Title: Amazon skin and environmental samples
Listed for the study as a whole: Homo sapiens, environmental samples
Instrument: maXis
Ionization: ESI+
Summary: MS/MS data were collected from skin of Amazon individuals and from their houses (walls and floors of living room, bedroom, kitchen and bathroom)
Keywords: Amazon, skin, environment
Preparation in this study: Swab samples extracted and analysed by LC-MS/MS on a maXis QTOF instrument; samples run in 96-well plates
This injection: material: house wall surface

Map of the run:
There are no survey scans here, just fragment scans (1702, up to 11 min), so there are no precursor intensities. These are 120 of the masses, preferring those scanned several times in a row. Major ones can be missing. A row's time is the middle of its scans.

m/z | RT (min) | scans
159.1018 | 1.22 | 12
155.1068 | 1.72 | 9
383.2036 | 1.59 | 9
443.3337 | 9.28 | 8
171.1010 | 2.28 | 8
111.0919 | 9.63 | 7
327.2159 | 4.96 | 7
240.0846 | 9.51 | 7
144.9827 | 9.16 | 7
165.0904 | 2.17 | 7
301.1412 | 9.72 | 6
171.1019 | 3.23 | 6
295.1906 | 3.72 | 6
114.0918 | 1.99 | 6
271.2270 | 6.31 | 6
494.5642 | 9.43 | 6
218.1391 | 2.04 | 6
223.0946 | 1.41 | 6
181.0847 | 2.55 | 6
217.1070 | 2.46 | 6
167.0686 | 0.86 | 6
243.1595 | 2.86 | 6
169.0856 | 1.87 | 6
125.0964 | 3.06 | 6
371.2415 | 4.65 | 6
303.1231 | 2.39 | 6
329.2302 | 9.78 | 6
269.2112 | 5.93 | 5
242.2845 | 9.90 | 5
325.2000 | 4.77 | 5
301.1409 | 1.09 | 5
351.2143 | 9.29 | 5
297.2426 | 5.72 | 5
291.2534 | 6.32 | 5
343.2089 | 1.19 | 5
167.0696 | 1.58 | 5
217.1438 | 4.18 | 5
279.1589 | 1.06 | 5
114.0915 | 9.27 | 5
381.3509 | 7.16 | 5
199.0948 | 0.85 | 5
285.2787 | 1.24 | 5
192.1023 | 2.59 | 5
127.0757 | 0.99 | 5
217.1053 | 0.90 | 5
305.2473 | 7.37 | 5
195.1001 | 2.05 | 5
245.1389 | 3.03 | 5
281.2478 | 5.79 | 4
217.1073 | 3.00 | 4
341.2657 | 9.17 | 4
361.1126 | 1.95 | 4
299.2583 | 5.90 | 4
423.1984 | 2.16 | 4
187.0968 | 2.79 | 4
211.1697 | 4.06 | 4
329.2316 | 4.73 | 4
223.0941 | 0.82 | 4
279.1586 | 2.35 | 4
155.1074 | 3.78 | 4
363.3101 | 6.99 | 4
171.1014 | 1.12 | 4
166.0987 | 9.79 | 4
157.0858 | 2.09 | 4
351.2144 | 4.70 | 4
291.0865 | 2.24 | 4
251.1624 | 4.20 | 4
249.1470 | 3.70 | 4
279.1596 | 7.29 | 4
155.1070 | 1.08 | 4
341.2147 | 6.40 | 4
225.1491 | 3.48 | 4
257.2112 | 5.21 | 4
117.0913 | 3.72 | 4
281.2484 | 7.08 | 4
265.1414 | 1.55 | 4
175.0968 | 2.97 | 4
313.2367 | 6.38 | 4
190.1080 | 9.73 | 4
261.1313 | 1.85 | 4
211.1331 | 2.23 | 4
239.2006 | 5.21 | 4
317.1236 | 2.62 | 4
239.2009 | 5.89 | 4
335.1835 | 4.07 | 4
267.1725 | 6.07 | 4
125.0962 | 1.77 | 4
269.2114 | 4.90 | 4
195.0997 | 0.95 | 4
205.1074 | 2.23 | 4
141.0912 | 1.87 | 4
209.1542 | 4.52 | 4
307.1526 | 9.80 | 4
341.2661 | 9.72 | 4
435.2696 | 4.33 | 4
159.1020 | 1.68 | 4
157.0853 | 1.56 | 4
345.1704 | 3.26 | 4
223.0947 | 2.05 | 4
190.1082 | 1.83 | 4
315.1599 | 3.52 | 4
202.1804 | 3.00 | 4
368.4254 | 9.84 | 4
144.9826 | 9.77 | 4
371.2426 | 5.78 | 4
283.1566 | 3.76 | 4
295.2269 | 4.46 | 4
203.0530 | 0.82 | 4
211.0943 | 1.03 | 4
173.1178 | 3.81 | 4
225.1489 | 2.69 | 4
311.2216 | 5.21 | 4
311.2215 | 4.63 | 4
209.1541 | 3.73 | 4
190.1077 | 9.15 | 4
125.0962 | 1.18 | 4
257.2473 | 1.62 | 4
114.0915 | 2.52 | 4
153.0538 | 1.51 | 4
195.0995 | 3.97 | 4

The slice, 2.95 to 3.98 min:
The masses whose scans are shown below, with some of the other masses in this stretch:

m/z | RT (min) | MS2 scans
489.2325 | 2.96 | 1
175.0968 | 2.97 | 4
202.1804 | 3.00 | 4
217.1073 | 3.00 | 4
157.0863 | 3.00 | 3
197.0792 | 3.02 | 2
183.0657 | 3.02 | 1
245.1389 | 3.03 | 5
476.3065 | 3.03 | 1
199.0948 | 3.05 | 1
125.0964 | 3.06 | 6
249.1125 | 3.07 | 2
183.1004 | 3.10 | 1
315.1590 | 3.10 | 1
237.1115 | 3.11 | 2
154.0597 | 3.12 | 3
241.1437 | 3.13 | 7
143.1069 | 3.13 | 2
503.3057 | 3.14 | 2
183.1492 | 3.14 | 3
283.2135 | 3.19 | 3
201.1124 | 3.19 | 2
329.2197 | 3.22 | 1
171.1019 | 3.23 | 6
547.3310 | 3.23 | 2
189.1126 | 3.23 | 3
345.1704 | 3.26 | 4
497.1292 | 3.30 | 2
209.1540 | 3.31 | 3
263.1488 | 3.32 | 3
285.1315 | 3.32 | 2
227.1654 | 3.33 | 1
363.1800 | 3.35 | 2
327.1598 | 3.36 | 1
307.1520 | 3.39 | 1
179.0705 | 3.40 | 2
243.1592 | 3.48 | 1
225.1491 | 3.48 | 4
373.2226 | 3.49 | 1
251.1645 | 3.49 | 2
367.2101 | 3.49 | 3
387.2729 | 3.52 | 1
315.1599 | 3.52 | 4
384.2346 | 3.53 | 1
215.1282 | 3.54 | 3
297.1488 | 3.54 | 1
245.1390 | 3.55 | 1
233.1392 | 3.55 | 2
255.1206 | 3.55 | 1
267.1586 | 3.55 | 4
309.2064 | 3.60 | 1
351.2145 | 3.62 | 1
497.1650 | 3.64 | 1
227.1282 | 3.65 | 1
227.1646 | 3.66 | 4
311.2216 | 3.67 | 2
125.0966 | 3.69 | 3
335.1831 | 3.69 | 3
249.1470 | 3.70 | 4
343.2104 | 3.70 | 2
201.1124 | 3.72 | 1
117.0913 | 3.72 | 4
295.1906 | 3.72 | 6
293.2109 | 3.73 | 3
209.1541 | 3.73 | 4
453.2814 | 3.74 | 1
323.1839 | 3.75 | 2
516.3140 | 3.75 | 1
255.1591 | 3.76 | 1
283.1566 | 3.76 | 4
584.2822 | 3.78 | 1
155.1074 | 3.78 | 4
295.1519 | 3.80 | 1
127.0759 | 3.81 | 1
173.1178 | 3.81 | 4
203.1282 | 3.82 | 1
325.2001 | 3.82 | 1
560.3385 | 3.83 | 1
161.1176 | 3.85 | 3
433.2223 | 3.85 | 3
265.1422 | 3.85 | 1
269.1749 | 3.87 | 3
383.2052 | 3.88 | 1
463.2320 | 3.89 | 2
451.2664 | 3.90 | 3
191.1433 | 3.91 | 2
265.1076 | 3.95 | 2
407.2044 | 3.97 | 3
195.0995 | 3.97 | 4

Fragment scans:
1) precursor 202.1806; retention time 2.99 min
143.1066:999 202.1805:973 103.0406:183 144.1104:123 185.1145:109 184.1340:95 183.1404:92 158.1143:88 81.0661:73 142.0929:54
Composition C11H24NO2+; not identified further.
Assigned peaks: 202.1805 = C11H24NO2+ (precursor); 143.1066 = C8H15O2+ loss of C3H9N

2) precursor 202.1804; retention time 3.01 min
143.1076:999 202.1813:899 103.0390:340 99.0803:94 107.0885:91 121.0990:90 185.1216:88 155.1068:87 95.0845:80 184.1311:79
Composition C11H24NO2+; not identified further.
Assigned peaks: 202.1813 = C11H24NO2+ (precursor); 143.1076 = C8H15O2+ loss of C3H9N; 99.0803 = C6H11O+; 95.0845 = C7H11+

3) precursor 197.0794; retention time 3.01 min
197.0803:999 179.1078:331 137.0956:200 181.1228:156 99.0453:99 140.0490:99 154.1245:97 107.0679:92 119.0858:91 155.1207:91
By mass alone: 119.0858 C9H11+.

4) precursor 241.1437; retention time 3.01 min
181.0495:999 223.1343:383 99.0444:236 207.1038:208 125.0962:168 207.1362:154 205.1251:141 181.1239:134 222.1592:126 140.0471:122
Composition C13H21O4+; not identified further. A better scan would help confirm this.

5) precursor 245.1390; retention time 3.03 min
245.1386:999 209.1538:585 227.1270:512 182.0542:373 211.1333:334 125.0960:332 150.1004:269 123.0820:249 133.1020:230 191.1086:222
Ion formula probably C12H21O5+. A better scan would help confirm this. Some main peaks are unassigned, so the spectrum may be mixed.

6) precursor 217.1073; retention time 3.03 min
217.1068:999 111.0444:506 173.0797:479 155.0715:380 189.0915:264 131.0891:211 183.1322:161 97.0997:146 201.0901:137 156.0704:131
Ion formula probably C10H17O5+.

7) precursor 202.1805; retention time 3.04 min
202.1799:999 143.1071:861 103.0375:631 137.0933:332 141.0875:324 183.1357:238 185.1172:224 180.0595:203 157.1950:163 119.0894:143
Ion formula probably C11H24NO2+. Some main peaks are unassigned, so the spectrum may be mixed.

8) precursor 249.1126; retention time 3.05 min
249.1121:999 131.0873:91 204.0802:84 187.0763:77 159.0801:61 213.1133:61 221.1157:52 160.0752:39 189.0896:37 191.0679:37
Ion formula probably C14H17O4+.

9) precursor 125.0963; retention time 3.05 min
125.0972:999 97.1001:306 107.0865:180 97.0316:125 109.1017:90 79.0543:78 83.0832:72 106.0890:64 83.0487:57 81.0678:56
Composition C8H13O+; not identified further.
Assigned peaks: 125.0972 = C8H13O+ (precursor); 107.0865 = C8H11+ loss of H2O; 97.1001 = C7H13+ loss of CO; 83.0487 = C5H7O+ loss of C3H6; 79.0543 = C6H7+ loss of C2H6O

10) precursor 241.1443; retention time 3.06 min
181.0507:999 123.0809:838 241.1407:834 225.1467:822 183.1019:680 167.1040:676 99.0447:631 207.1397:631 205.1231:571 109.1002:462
Mass differences fit 2 H2O to 205.1231. By mass alone: 123.0809 C8H11O+, 99.0447 C5H7O2+.

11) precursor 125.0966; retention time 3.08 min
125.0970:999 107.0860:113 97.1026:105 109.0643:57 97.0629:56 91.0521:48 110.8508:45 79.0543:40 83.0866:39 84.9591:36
Composition C8H13O+; not identified further. A better scan would help confirm this.

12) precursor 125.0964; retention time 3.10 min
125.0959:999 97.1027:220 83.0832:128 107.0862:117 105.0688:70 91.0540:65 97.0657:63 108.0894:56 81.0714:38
Composition C8H13O+; not identified further. A better scan would help confirm this.

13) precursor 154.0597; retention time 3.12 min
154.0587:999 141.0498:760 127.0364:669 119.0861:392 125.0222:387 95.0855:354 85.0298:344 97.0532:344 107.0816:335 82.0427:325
Unassigned.

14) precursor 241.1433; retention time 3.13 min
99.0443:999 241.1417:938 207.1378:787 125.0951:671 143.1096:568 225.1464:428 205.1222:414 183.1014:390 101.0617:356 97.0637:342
Ion formula probably C13H21O4+. A better scan would help confirm this.

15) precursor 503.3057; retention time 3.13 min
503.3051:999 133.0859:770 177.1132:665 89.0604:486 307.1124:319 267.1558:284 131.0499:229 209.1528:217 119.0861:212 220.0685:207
[M+H]+ of C22H46O12, probably undecaethylene glycol, OCCOCCOCCOCCOCCOCCOCCOCCOCCOCCOCCO.

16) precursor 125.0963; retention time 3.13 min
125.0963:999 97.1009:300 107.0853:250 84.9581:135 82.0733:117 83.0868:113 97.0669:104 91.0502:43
C8H13O+; most likely C8H12O as [M+H]+. No structure assigned. A better scan would help confirm this.
Possible structures for C8H12O [M+H]+ (probability): 2E,7-Octadienal, C=CCCCC=CC=O 7%; 2-prop-1-en-2-ylpent-4-enal, C=CCC(C=O)C(=C)C 4%; 6,6-dimethylbicyclo[3.1.0]hexan-3-one, CC1(C)C2CC(=O)CC21 4%; 3-methyl-4-methylidenehex-5-en-2-one, C=CC(=C)C(C)C(C)=O 3%; not listed 82%
Assigned peaks: 125.0963 = C8H13O+ (precursor); 107.0853 = C8H11+ loss of H2O; 97.1009 = C7H13+ loss of CO

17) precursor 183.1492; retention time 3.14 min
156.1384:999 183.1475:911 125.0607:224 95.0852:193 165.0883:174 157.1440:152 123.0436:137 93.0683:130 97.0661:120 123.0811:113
Mass differences fit HCN to 156.1384. By mass alone: 123.0811 C8H11O+, 95.0852 C7H11+.

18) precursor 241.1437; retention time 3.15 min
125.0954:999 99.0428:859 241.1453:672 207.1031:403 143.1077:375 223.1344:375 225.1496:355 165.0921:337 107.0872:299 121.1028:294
Ion formula probably C13H21O4+. A better scan would help confirm this.

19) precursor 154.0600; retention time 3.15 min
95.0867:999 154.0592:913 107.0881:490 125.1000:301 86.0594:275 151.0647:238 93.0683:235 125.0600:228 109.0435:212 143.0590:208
By mass alone: 86.0594 C4H8NO+.

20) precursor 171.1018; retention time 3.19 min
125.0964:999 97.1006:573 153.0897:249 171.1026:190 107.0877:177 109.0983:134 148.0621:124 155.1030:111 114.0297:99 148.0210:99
Composition C9H15O3+; not identified further.
Assigned peaks: 171.1026 = C9H15O3+ (precursor); 125.0964 = C8H13O+ loss of CH2O2; 97.1006 = C7H13+ loss of C2H2O3

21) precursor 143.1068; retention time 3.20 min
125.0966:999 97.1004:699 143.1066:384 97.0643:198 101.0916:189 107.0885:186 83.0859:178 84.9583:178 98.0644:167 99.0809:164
Composition C8H15O2+; not identified further. Possibly formed in the source.
Assigned peaks: 143.1066 = C8H15O2+ (precursor); 125.0966 = C8H13O+ loss of H2O; 99.0809 = C6H11O+ loss of C2H4O; 97.1004 = C7H13+ loss of CH2O2; 97.0643 = C6H9O+ loss of C2H6O; 83.0859 = C6H11+ loss of C2H4O2

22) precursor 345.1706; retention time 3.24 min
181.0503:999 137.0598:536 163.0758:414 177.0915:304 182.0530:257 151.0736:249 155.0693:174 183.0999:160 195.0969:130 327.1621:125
Composition C20H25O5+; not identified further.
Assigned peaks: 181.0503 = C9H9O4+; 177.0915 = C11H13O2+; 163.0758 = C10H11O2+; 155.0693 = C8H11O3+; 137.0598 = C8H9O2+

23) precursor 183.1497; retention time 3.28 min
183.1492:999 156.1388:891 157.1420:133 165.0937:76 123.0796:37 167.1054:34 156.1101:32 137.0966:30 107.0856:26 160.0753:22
Composition C10H19N2O+; not identified further.
Assigned peaks: 183.1492 = C10H19N2O+ (precursor); 156.1388 = C9H18NO+ loss of HCN; 123.0796 = C8H11O+ loss of C2H8N2

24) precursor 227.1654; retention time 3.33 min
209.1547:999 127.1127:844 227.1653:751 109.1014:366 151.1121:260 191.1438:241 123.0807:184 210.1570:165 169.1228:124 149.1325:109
Composition C13H23O3+; not identified further.
Assigned peaks: 227.1653 = C13H23O3+ (precursor); 209.1547 = C13H21O2+ loss of H2O; 191.1438 = C13H19O+ loss of 2 H2O; 169.1228 = C10H17O2+ loss of C3H6O; 151.1121 = C10H15O+ loss of C3H8O2; 149.1325 = C11H17+ loss of C2H6O3; 127.1127 = C8H15O+; 123.0807 = C8H11O+; 109.1014 = C8H13+

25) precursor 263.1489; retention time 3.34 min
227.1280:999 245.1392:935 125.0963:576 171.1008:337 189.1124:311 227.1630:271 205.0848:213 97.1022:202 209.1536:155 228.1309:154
C12H23O6+; most likely C12H22O6 as [M+H]+. No structure assigned. Likely class: Hydroxy acids and derivatives.
Assigned peaks: 245.1392 = C12H21O5+ loss of H2O; 227.1280 = C12H19O4+ loss of 2 H2O; 189.1124 = C9H17O4+ loss of C3H6O2; 171.1008 = C9H15O3+ loss of C3H8O3; 125.0963 = C8H13O+; 97.1022 = C7H13+

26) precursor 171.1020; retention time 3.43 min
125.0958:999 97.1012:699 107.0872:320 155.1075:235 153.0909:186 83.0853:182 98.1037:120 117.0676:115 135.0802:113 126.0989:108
Composition C9H15O3+; not identified further.
Possible structures for C9H14O3 [M+H]+ (probability): 3-butyl-3-methyloxolane-2,5-dione, CCCCC1(C)CC(=O)OC1=O 5%; 3,3,4,4-tetramethyloxane-2,6-dione, CC1(C)CC(=O)OC(=O)C1(C)C 5%; 3-methyl-3-propyloxane-2,6-dione, CCCC1(C)CCC(=O)OC1=O 3%; not listed 87%
Assigned peaks: 153.0909 = C9H13O2+ loss of H2O; 135.0802 = C9H11O+ loss of 2 H2O; 125.0958 = C8H13O+ loss of CH2O2; 97.1012 = C7H13+ loss of C2H2O3; 83.0853 = C6H11+ loss of C3H4O3

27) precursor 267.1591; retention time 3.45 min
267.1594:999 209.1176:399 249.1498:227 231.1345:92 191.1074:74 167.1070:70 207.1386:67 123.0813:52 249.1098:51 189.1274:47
Composition C15H23O4+; not identified further.
Assigned peaks: 267.1594 = C15H23O4+ (precursor); 249.1498 = C15H21O3+ loss of H2O; 209.1176 = C12H17O3+ loss of C3H6O; 207.1386 = C13H19O2+ loss of C2H4O2; 191.1074 = C12H15O2+ loss of C3H8O2; 189.1274 = C13H17O+ loss of C2H6O3; 167.1070 = C10H15O2+; 123.0813 = C8H11O+

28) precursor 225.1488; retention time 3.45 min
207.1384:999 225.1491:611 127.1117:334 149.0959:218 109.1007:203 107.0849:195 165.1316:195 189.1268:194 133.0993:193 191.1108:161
Composition C13H21O3+; not identified further.
Assigned peaks: 225.1491 = C13H21O3+ (precursor); 207.1384 = C13H19O2+ loss of H2O; 189.1268 = C13H17O+ loss of 2 H2O; 149.0959 = C10H13O+ loss of C3H8O2; 127.1117 = C8H15O+ loss of C5H6O2; 109.1007 = C8H13+; 107.0849 = C8H11+

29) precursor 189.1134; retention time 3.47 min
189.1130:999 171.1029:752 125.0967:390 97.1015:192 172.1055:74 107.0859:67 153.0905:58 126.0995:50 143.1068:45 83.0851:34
Putatively Azelaic acid (C9H16O4, [M+H]+): O=C(O)CCCCCCCC(=O)O Shorthand FA 9:1;O2. Class: Lipids and lipid-like molecules / Fatty Acyls.
Assigned peaks: 189.1130 = C9H17O4+ (precursor); 153.0905 = C9H13O2+ loss of 2 H2O; 143.1068 = C8H15O2+ loss of CH2O2; 125.0967 = C8H13O+ loss of CH2O2 + H2O; 107.0859 = C8H11+; 97.1015 = C7H13+ loss of C2H4O4; 83.0851 = C6H11+

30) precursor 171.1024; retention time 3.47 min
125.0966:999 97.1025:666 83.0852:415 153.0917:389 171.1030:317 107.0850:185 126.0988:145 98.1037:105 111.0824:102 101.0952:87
Appears at about the same time as scan 29, and the two masses fit one molecule, C9H16O4, as [M+H]+ there and [M+H-H2O]+ here. The ion is then C9H15O3+.
Possible structures for C9H14O3 [M+H]+ (probability): 3-butyl-3-methyloxolane-2,5-dione, CCCCC1(C)CC(=O)OC1=O 6%; 4-butyloxane-2,6-dione, CCCCC1CC(=O)OC(=O)C1 4%; not listed 90%
Assigned peaks: 171.1030 = C9H15O3+ (precursor); 153.0917 = C9H13O2+ loss of H2O; 125.0966 = C8H13O+ loss of CH2O2; 107.0850 = C8H11+ loss of CH2O2 + H2O; 101.0952 = C6H13O+ loss of C3H2O2; 83.0852 = C6H11+ loss of C3H4O3

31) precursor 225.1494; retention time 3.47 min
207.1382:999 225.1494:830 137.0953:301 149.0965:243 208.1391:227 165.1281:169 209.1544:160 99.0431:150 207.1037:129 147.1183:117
Composition C13H21O3+; not identified further.
Assigned peaks: 225.1494 = C13H21O3+ (precursor); 207.1382 = C13H19O2+ loss of H2O; 165.1281 = C11H17O+ loss of C2H4O2; 149.0965 = C10H13O+ loss of C3H8O2; 137.0953 = C9H13O+ loss of C4H8O2; 99.0431 = C5H7O2+

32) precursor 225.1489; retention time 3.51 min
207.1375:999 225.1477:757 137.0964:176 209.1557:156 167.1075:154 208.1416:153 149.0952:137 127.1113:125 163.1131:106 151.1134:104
Composition C13H21O3+; not identified further.
Assigned peaks: 225.1477 = C13H21O3+ (precursor); 207.1375 = C13H19O2+ loss of H2O; 167.1075 = C10H15O2+ loss of C3H6O; 149.0952 = C10H13O+ loss of C3H8O2; 137.0964 = C9H13O+ loss of C4H8O2; 127.1113 = C8H15O+ loss of C5H6O2

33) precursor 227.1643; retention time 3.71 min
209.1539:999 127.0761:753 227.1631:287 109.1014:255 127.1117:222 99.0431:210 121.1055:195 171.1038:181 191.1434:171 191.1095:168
Composition C13H23O3+; not identified further.
Assigned peaks: 227.1631 = C13H23O3+ (precursor); 209.1539 = C13H21O2+ loss of H2O; 191.1434 = C13H19O+ loss of 2 H2O; 127.1117 = C8H15O+; 127.0761 = C7H11O2+; 109.1014 = C8H13+; 99.0431 = C5H7O2+

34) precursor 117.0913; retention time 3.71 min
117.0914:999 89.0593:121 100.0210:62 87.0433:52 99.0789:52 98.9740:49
C6H13O2+; most likely C6H12O2 as [M+H]+. No structure assigned.
Possible structures for C6H12O2 [M+H]+ (probability): Butyl acetate, CCCCOC(C)=O 30%; ethyl butanoate, CCCC(=O)OCC 11%; Ethyl isobutyrate, CCOC(=O)C(C)C 9%; 2-methyl-1,4-dioxepane, CC1COCCCO1 4%; not listed 46%
Assigned peaks: 117.0914 = C6H13O2+ (precursor); 89.0593 = C4H9O2+ loss of C2H4; 87.0433 = C4H7O2+ loss of C2H6

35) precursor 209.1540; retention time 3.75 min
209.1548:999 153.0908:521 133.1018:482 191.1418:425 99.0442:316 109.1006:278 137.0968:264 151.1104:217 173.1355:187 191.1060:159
Composition C13H21O2+; not identified further.
Assigned peaks: 209.1548 = C13H21O2+ (precursor); 191.1418 = C13H19O+ loss of H2O; 153.0908 = C9H13O2+ loss of C4H8; 137.0968 = C9H13O+ loss of C4H8O; 133.1018 = C10H13+ loss of C3H8O2; 109.1006 = C8H13+; 99.0442 = C5H7O2+

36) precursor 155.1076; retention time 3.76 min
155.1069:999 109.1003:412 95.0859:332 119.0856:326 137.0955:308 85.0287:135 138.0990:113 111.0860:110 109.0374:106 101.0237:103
C9H15O2+; most likely C9H14O2 as [M+H]+. No structure assigned. Likely class: Lactones.
Possible structures for C9H14O2 [M+H]+ (probability): Octahydrocoumarin, trans-(-)-, O=C1CCC2CCCCC2O1 33%; 5-pent-1-enyloxolan-2-one, CCCC=CC1CCC(=O)O1 18%; 5-(3-methylbut-1-enyl)oxolan-2-one, CC(C)C=CC1CCC(=O)O1 5%; 5-(2,2-dimethylcyclopropyl)oxolan-2-one, CC1(C)CC1C1CCC(=O)O1 3%; not listed 41%
Assigned peaks: 155.1069 = C9H15O2+ (precursor); 137.0955 = C9H13O+ loss of H2O; 119.0856 = C9H11+ loss of 2 H2O; 109.1003 = C8H13+ loss of CH2O2; 95.0859 = C7H11+ loss of C2H4O2; 85.0287 = C4H5O2+ loss of C5H10

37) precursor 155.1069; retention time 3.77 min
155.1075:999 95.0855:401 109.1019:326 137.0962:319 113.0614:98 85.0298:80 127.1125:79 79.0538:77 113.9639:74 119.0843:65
C9H15O2+; most likely C9H14O2 as [M+H]+. No structure assigned. Likely class: Lactones.
Possible structures for C9H14O2 [M+H]+ (probability): Octahydrocoumarin, trans-(-)-, O=C1CCC2CCCCC2O1 33%; 5-pent-1-enyloxolan-2-one, CCCC=CC1CCC(=O)O1 18%; 5-(3-methylbut-1-enyl)oxolan-2-one, CC(C)C=CC1CCC(=O)O1 5%; 5-(2,2-dimethylcyclopropyl)oxolan-2-one, CC1(C)CC1C1CCC(=O)O1 3%; not listed 41%
Assigned peaks: 155.1075 = C9H15O2+ (precursor); 137.0962 = C9H13O+ loss of H2O; 127.1125 = C8H15O+ loss of CO; 109.1019 = C8H13+ loss of CH2O2; 95.0855 = C7H11+ loss of C2H4O2; 79.0538 = C6H7+ loss of C3H8O2

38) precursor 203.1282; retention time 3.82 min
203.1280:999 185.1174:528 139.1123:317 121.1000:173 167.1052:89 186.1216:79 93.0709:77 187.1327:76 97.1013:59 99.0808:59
C10H19O4+; most likely C10H18O4 as [M+H]+. No structure assigned.
Possible structures for C10H18O4 [M+H]+ (probability): Sebacic acid, O=C(O)CCCCCCCCC(=O)O 45%; not listed 55%
Assigned peaks: 203.1280 = C10H19O4+ (precursor); 185.1174 = C10H17O3+ loss of H2O; 139.1123 = C9H15O+ loss of CH2O2 + H2O; 99.0808 = C6H11O+; 97.1013 = C7H13+; 93.0709 = C7H9+

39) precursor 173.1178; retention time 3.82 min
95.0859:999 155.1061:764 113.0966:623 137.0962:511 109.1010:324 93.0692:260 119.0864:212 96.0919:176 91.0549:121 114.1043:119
Composition C9H17O3+; not identified further.
Assigned peaks: 155.1061 = C9H15O2+ loss of H2O; 137.0962 = C9H13O+ loss of 2 H2O; 119.0864 = C9H11+ loss of 3 H2O; 113.0966 = C7H13O+ loss of C2H4O2; 109.1010 = C8H13+ loss of CH2O2 + H2O; 95.0859 = C7H11+ loss of C2H6O3; 93.0692 = C7H9+; 91.0549 = C7H7+

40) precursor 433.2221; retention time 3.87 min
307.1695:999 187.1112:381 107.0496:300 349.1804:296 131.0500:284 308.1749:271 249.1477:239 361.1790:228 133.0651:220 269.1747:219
C24H33O7+; most likely C24H32O7 as [M+H]+. No structure assigned.
Assigned peaks: 361.1790 = C24H25O3+; 349.1804 = C23H25O3+; 307.1695 = C21H23O2+; 269.1747 = C15H25O4+; 249.1477 = C15H21O3+; 187.1112 = C13H15O+; 133.0651 = C9H9O+; 131.0500 = C9H7O+; 107.0496 = C7H7O+

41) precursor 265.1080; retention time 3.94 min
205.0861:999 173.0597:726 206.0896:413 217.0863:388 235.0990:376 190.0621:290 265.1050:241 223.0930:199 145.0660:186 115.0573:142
Composition C14H17O5+; not identified further.
Possible structures for C14H16O5 [M+H]+ (probability): COC(=O)C1=C(O)CCc2c1ccc(OC)c2OC 6%; COC(=O)C12C=CC(=O)C3(OC)OCC(C=CC1)C23 5%; not listed 89%
Assigned peaks: 265.1050 = C14H17O5+ (precursor); 217.0863 = C13H13O3+ loss of CH4O2; 205.0861 = C12H13O3+ loss of C2H4O2; 190.0621 = C11H10O3+•; 173.0597 = C11H9O2+ loss of C3H8O3

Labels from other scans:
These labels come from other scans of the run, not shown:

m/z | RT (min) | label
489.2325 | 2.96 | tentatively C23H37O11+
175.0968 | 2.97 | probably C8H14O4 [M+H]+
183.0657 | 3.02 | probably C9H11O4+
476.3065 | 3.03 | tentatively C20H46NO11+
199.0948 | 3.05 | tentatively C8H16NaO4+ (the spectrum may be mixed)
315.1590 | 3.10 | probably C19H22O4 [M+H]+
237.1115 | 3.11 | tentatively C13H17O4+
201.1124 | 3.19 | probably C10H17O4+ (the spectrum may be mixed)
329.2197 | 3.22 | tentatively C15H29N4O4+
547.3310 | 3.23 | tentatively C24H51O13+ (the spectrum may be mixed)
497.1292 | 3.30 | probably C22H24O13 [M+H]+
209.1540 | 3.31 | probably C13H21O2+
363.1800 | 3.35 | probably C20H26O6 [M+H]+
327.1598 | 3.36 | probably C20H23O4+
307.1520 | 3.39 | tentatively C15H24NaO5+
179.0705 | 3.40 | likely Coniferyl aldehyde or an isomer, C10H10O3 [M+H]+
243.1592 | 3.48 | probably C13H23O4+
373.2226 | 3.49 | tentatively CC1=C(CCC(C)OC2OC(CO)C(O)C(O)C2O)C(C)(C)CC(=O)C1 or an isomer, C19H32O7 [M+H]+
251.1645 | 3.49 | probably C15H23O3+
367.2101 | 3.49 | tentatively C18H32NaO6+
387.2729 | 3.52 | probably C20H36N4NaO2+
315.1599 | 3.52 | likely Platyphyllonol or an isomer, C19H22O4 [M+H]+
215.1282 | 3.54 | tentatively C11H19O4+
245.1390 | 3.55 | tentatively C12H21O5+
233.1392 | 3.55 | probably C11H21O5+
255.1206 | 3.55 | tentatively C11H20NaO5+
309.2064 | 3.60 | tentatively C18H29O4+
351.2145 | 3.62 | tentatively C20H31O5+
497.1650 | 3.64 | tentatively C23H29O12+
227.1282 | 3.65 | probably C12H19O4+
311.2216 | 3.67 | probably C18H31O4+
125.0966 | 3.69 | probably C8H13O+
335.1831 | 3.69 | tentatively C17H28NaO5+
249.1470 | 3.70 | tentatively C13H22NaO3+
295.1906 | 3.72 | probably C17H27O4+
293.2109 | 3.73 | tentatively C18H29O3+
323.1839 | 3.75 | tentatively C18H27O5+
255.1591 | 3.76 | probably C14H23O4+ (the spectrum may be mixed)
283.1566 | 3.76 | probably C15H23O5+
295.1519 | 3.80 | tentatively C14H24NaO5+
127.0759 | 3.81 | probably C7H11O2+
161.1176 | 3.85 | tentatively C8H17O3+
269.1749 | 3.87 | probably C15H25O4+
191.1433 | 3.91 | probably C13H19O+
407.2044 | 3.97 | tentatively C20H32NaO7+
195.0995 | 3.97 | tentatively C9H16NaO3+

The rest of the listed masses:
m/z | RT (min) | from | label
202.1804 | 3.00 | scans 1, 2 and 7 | C11H24NO2+
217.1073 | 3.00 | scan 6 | tentatively C10H17O5+
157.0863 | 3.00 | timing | probably [M+H-H2O]+ of the molecule that gives 175.0968 (C8H14O4)
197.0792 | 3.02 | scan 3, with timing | probably [M+Na]+ of the molecule that gives 175.0968 (C8H14O4)
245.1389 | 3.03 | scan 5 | tentatively C12H21O5+ (the spectrum may be mixed)
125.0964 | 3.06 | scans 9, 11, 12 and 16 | probably C8H12O [M+H]+
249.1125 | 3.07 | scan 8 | tentatively C14H17O4+
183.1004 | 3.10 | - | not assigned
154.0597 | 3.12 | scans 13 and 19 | not assigned
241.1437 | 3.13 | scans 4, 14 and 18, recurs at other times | probably C13H21O4+ (perhaps background, or a peak's tail)
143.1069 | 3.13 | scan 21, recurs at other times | C8H15O2+ (perhaps background, or a peak's tail)
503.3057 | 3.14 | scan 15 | likely undecaethylene glycol, C22H46O12 [M+H]+, usually a lab contaminant
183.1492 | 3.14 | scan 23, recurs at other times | C10H19N2O+ (perhaps background, or a peak's tail)
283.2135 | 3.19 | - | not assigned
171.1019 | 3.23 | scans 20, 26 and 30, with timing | probably [M+H-H2O]+ of the molecule that gives 189.1126 (putatively Azelaic acid)
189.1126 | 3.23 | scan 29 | putatively Azelaic acid, C9H16O4 [M+H]+
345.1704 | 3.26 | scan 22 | C20H25O5+
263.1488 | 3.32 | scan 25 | probably C12H22O6 [M+H]+
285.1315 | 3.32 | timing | probably [M+Na]+ of the molecule that gives 263.1488 (C12H22O6)
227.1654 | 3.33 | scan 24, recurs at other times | C13H23O3+ (perhaps background, or a peak's tail)
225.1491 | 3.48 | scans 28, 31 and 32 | C13H21O3+
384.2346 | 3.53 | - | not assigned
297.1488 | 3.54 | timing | probably [M+H-H2O]+ of the molecule that gives 315.1599 (likely Platyphyllonol or an isomer)
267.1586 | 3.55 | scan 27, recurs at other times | C15H23O4+ (perhaps background, or a peak's tail)
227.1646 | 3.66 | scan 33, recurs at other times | C13H23O3+ (perhaps background, or a peak's tail)
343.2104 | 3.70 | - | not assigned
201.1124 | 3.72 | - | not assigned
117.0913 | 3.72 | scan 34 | probably C6H12O2 [M+H]+
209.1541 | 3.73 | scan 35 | C13H21O2+
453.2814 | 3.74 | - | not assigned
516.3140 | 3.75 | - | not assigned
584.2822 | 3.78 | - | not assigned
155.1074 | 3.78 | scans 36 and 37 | probably C9H14O2 [M+H]+
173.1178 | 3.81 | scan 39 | C9H17O3+
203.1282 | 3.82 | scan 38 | probably C10H18O4 [M+H]+
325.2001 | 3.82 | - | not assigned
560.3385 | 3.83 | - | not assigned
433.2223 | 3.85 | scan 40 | probably C24H32O7 [M+H]+
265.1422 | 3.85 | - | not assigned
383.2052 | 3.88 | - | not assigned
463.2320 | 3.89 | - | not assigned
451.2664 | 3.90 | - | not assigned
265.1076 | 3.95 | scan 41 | C14H17O5+

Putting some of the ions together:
- At 2.97 min, 3 masses probably come from one molecule, C8H14O4: 175.0968 [M+H]+, 197.0792 [M+Na]+ and 157.0863 [M+H-H2O]+.
- At 3.23 min, 2 masses probably come from one molecule, putatively Azelaic acid (C9H16O4): 189.1126 [M+H]+ and 171.1019 [M+H-H2O]+.
- At 3.32 min, 2 masses probably come from one molecule, C12H22O6: 263.1488 [M+H]+ and 285.1315 [M+Na]+.
- At 3.52 min, 2 masses probably come from one molecule, likely Platyphyllonol or an isomer (C19H22O4): 315.1599 [M+H]+ and 297.1488 [M+H-H2O]+.